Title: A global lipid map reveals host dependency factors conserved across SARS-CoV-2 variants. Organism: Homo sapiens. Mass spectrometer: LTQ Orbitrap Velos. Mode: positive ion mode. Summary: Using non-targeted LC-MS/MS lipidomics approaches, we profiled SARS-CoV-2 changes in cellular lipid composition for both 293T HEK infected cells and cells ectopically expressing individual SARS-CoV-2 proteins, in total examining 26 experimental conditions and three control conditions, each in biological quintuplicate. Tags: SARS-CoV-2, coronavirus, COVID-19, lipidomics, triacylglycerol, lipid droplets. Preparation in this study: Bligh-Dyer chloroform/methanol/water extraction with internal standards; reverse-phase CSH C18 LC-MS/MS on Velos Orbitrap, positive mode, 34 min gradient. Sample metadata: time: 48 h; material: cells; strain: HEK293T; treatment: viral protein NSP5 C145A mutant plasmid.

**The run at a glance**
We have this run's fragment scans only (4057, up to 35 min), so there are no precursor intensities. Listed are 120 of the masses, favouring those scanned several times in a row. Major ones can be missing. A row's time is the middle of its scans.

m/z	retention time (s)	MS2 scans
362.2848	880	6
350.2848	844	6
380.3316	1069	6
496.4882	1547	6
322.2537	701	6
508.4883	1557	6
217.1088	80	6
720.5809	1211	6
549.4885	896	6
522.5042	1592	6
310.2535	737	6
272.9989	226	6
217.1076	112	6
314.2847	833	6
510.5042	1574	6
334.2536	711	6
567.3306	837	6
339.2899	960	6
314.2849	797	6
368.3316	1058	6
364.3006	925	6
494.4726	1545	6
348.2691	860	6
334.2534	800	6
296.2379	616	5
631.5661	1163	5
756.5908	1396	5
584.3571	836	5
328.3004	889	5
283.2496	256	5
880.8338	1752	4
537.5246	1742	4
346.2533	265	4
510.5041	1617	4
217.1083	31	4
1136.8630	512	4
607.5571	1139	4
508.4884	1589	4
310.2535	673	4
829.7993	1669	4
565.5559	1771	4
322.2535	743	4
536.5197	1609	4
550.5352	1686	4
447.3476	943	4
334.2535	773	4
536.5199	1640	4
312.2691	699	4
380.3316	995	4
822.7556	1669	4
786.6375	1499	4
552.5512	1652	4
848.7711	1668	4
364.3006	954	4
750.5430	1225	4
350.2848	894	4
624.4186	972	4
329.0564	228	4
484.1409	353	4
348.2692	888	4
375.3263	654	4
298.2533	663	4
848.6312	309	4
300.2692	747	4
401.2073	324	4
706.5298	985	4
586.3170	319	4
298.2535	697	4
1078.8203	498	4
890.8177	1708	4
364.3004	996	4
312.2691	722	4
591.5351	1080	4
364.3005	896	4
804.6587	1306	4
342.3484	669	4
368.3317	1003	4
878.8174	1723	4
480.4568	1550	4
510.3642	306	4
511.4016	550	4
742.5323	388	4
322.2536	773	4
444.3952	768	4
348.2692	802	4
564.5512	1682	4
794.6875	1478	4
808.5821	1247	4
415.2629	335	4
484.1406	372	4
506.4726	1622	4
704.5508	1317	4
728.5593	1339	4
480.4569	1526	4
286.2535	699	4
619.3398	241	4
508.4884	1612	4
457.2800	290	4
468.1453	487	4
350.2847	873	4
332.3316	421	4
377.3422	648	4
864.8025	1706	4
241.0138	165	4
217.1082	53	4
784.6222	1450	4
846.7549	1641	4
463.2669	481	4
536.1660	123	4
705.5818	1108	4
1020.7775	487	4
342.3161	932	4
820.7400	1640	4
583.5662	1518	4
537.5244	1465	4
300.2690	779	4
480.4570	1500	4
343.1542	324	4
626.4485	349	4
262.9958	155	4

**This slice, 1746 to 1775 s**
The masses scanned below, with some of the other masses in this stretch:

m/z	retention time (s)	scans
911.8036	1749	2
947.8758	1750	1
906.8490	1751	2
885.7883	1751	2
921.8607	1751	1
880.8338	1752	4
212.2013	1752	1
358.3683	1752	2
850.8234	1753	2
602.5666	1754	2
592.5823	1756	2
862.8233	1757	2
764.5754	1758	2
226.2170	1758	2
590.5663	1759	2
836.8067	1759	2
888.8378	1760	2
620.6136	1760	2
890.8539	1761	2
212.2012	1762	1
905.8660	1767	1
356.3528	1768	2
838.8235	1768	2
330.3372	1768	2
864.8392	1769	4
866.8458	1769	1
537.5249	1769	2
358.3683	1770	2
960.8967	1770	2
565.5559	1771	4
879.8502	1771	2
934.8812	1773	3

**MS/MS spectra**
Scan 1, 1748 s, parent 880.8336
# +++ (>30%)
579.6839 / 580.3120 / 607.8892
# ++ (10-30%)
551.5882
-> Ion formula probably C55H110NO6+. Some main peaks are unassigned, so the spectrum may be mixed.

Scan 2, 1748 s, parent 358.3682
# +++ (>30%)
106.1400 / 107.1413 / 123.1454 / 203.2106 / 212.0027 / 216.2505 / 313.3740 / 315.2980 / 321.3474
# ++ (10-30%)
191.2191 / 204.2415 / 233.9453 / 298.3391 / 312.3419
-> Ion formula probably C22H48NO2+.

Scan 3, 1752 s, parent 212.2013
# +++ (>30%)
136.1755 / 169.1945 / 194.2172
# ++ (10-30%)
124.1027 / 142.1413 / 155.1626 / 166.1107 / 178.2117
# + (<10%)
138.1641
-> Ion formula probably C13H26NO+. Some main peaks are unassigned, so the spectrum may be mixed.

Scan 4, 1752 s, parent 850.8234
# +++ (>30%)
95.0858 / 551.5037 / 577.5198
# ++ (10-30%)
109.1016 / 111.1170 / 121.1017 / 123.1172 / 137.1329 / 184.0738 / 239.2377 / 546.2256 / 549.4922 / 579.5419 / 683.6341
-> Ion formula probably C54H108NO5+. (p = 0.75).
Peak formulas, by exact mass: 95.0858 C7H11+ | 109.1016 C8H13+ | 111.1170 C8H15+ | 121.1017 C9H13+ | 123.1172 C9H15+ | 137.1329 C10H17+ | 239.2377 C16H31O+ | 551.5037 C35H67O4+

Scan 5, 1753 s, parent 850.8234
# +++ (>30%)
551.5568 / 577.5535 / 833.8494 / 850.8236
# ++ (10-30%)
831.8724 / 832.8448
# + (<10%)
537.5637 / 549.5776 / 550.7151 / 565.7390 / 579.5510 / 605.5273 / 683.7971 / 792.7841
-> Ion formula probably C54H108NO5+.

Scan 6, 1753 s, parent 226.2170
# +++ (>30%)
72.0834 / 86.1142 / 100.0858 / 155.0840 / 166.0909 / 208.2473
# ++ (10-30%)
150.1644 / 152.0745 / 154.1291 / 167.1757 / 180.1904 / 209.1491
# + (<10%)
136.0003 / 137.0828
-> Ion formula probably C14H28NO+. This scan alone may not settle the call. Some main peaks are unassigned, so the spectrum may be mixed.

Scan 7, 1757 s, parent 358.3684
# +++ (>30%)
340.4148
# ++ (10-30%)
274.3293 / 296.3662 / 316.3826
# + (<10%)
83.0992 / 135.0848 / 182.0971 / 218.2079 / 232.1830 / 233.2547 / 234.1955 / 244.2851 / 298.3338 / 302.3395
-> Ion formula probably C22H48NO2+.

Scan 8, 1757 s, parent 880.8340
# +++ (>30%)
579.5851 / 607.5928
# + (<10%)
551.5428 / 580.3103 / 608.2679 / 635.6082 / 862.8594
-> Composition C55H110NO6+; not identified further. This scan alone may not settle the call.

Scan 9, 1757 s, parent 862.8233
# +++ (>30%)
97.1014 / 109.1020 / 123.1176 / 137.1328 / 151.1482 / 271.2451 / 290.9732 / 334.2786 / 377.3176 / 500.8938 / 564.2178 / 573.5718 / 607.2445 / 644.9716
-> Ion formula probably C55H108NO5+.

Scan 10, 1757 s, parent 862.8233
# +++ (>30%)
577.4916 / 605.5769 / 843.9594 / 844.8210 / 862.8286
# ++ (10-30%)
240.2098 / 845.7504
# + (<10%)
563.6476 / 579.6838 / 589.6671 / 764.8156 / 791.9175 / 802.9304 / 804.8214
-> Likely formula C55H107NO5 ([M+H]+, ion C55H108NO5+).

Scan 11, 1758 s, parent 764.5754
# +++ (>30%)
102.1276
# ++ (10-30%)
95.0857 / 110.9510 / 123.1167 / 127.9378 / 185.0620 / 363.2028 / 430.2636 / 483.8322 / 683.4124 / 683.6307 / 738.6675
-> Low-mass fragments fit 123.1167 C9H15+, 102.1276 C6H16N+, 95.0857 C7H11+. No formula scored well. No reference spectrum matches.

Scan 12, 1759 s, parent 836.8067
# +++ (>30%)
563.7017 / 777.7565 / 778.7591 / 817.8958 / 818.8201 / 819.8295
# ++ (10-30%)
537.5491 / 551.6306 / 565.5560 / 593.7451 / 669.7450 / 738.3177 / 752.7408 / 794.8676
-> Ion formula probably C53H106NO5+. This scan alone may not settle the call.

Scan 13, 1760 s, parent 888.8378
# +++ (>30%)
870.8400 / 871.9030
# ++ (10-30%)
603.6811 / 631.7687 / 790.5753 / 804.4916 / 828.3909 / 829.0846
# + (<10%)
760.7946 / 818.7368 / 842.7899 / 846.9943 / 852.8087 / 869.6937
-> Ion formula probably C57H110NO5+.

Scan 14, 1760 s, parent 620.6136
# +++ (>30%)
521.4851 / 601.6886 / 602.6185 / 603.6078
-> Likely inorganic or metal-containing ion. (p = 0.65)

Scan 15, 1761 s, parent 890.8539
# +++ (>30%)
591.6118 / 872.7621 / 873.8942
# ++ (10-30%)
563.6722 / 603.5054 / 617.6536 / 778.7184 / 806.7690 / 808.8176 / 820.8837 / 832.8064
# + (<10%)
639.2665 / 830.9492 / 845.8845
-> Ion formula probably C57H112NO5+. This scan alone may not settle the call.

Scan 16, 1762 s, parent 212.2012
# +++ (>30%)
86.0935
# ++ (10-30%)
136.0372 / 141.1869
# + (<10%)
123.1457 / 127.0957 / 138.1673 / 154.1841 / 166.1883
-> Ion formula probably C13H26NO+. Some main peaks are unassigned, so the spectrum may be mixed.

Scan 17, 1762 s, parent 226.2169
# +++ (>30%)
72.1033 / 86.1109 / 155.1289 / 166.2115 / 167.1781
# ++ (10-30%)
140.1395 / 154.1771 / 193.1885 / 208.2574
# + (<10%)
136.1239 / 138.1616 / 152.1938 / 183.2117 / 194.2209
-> Ion formula probably C14H28NO+. This scan alone may not settle the call. Some main peaks are unassigned, so the spectrum may be mixed.

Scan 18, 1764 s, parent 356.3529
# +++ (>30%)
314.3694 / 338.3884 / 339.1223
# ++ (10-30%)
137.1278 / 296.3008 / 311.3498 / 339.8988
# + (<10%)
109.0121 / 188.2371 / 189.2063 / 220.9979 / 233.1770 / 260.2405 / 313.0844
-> Ion formula probably C22H46NO2+. Some main peaks are unassigned, so the spectrum may be mixed.

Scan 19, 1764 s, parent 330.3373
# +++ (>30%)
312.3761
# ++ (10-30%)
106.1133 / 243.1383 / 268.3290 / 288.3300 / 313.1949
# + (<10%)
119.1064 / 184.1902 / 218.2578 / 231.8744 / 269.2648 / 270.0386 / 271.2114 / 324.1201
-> Ion formula probably C20H44NO2+. Some main peaks are unassigned, so the spectrum may be mixed.

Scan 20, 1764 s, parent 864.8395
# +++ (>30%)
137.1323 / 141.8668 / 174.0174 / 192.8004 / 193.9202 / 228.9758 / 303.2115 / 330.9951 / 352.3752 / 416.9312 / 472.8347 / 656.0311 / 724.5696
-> Ion formula probably C55H110NO5+. This scan alone may not settle the call.

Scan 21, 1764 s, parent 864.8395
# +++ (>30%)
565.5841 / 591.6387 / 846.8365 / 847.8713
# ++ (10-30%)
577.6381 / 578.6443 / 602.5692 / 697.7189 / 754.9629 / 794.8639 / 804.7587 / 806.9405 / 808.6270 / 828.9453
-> Ion formula probably C55H110NO5+.

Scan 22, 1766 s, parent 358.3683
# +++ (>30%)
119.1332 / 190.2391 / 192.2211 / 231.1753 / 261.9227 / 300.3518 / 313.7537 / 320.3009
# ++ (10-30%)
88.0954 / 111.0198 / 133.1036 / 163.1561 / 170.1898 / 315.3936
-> Ion formula probably C22H48NO2+. Some main peaks are unassigned, so the spectrum may be mixed.

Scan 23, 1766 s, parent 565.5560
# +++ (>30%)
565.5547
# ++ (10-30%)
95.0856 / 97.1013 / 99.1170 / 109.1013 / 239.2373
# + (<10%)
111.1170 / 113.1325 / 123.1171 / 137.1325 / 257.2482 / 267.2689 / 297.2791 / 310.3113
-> Formula candidates: C37H73O3+, score 0.88. Top candidate: [M+H]+ of C37H72O3. Under C37H73O3+: fragments: 297.2791 C19H37O2+, 267.2689 C18H35O+, 257.2482 C16H33O2+, 239.2373 C16H31O+, 137.1325 C10H17+, 123.1171 C9H15+, 113.1325 C8H17+, 111.1170 C8H15+, 109.1013 C8H13+, 99.1170 C7H15+, 97.1013 C7H13+, 95.0856 C7H11+. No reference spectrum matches.

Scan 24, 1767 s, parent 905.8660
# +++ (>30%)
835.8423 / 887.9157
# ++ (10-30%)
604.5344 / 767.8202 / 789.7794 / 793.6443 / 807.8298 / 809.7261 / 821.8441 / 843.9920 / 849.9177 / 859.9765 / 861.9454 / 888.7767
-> Ion formula probably C57H113N2O5+. Another ion of the same compound would help confirm this.

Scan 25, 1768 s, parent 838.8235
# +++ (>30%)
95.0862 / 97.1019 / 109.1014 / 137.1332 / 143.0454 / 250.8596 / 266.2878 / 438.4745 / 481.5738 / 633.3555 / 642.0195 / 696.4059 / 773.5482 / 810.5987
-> Ion formula probably C53H108NO5+. This scan alone may not settle the call.

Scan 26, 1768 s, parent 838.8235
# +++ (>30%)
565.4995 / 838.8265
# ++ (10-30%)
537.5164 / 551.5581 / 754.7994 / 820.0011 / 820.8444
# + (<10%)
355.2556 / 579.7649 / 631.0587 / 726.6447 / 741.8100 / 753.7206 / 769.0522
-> Ion formula probably C53H108NO5+. This scan alone may not settle the call.

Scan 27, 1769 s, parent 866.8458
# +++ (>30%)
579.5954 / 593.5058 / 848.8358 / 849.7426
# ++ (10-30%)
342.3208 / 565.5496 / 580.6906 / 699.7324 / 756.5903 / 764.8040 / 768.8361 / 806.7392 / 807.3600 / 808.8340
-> Ion formula probably C55H110NO5+. The selected precursor is its M+2 isotope peak.

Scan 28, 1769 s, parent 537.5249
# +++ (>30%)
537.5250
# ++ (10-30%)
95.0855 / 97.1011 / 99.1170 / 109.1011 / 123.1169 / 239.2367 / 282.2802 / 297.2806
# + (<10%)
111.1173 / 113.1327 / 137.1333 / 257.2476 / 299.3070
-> Low-mass fragments fit 137.1333 C10H17+, 123.1169 C9H15+, 113.1327 C8H17+, 111.1173 C8H15+, 109.1011 C8H13+, 99.1170 C7H15+, 97.1011 C7H13+, 95.0855 C7H11+. No formula scored well. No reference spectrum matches.

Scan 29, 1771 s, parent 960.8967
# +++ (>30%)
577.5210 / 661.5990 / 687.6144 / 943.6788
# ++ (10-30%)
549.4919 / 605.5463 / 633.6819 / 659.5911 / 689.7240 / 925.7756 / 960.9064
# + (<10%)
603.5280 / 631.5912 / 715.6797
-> Composition C61H118NO6+; not identified further. (p = 1.00).
Peak formulas, by exact mass: 577.5210 C37H69O4+ | 661.5990 C42H79NO4+• | 687.6144 C44H81NO4+• | 715.6797 C44H91O6+ | 960.9064 precursor

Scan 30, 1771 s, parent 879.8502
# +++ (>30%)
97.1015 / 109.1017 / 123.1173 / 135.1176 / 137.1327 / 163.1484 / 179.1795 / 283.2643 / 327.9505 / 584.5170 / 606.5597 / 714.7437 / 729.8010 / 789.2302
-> Ion formula probably C55H111N2O5+. (p = 0.51).
Structure candidates for C55H107NO5 [M+NH4]+, most likely first: CCCCCCC=CCCCCCCCC(=O)OCCCCCCCCCCCC(=O)NC(CO)C(O)CCCCCCCCCCCCCCCCCCCCCCCC (16%) | CCCCCC=CCCCCCCCC(=O)OCCCCCCCCCCCC(=O)NC(CO)C(O)CCCCCCCCCCCCCCCCCCCCCCCCC (7%) | CCCCC=CCCCCCCCC(=O)OCCCCCCCCCCCC(=O)NC(CO)C(O)CCCCCCCCCCCCCCCCCCCCCCCCCC (5%) | CCCCCCCC=CCCCCCCCC(=O)OCCCCCCCCCCCC(=O)NC(CO)C(O)CCCCCCCCCCCCCCCCCCCCCCC (4%) | something else (68%)
Peak formulas, by exact mass: 97.1015 C7H13+ | 109.1017 C8H13+ | 123.1173 C9H15+ | 135.1176 C10H15+ | 137.1327 C10H17+ | 163.1484 C12H19+ | 179.1795 C13H23+ | 283.2643 C18H35O2+

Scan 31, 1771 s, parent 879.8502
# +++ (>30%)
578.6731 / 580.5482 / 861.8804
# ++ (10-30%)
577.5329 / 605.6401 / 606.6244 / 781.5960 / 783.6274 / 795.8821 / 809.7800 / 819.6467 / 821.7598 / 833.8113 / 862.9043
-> Ion formula probably C55H111N2O5+. Another ion of the same compound would help confirm this.

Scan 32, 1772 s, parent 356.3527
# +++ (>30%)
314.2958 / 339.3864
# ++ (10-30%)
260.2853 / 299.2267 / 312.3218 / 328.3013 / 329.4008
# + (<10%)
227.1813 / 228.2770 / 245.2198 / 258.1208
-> Ion formula probably C22H46NO2+. Some main peaks are unassigned, so the spectrum may be mixed.

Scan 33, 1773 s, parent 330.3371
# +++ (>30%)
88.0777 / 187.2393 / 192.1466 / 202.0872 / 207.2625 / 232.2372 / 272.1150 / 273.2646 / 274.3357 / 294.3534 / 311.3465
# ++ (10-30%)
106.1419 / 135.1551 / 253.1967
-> Ion formula probably C20H44NO2+. Some main peaks are unassigned, so the spectrum may be mixed.

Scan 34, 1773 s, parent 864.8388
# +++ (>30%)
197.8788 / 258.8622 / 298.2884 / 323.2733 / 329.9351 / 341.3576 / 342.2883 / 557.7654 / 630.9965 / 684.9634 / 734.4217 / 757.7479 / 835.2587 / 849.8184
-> Ion formula probably C55H110NO5+.

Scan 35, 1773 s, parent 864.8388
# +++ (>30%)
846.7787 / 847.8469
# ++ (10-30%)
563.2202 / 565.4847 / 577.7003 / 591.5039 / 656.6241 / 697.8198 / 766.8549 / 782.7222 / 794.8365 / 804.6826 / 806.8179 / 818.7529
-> Ion formula probably C55H110NO5+. This scan alone may not settle the call.

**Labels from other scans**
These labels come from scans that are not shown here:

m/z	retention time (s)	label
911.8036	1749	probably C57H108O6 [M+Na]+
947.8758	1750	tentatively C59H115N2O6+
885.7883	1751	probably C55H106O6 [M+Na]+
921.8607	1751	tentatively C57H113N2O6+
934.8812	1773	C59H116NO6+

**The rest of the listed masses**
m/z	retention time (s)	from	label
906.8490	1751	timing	probably [M+NH4]+ of the molecule that gives 911.8036 (C57H108O6)
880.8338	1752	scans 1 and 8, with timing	probably [M+NH4]+ of the molecule that gives 885.7883 (C55H106O6)
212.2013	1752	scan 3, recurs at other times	tentatively C13H26NO+ (the spectrum may be mixed) (perhaps background, or a peak's tail)
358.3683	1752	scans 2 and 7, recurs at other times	tentatively C22H48NO2+ (perhaps background, or a peak's tail)
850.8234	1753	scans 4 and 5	tentatively C54H108NO5+
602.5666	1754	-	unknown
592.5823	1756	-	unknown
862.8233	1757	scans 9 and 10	probably C55H107NO5 [M+H]+
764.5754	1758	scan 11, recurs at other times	unknown (perhaps background, or a peak's tail)
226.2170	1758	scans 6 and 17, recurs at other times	tentatively C14H28NO+ (the spectrum may be mixed) (perhaps background, or a peak's tail)
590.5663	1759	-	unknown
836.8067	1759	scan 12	tentatively C53H106NO5+
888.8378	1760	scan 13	tentatively C57H110NO5+
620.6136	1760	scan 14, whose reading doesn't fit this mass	unknown
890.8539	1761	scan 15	tentatively C57H112NO5+
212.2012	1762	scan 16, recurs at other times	tentatively C13H26NO+ (the spectrum may be mixed) (perhaps background, or a peak's tail)
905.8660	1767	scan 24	tentatively C57H113N2O5+
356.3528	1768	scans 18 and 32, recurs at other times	tentatively C22H46NO2+ (the spectrum may be mixed) (perhaps background, or a peak's tail)
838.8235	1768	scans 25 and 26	tentatively C53H108NO5+
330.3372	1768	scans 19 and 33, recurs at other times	tentatively C20H44NO2+ (the spectrum may be mixed) (perhaps background, or a peak's tail)
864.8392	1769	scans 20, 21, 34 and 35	tentatively C55H110NO5+
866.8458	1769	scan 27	perhaps an isotope peak of C55H110NO5+
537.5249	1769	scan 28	unknown
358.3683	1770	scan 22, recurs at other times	tentatively C22H48NO2+ (the spectrum may be mixed) (perhaps background, or a peak's tail)
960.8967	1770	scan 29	C61H118NO6+
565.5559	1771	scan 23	unknown
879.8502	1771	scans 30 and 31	tentatively C55H111N2O5+

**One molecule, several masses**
- At 1749 s, 2 masses probably come from one molecule, C57H108O6: 911.8036 [M+Na]+ and 906.8490 [M+NH4]+.
- At 1751 s, 2 masses probably come from one molecule, C55H106O6: 885.7883 [M+Na]+ and 880.8338 [M+NH4]+.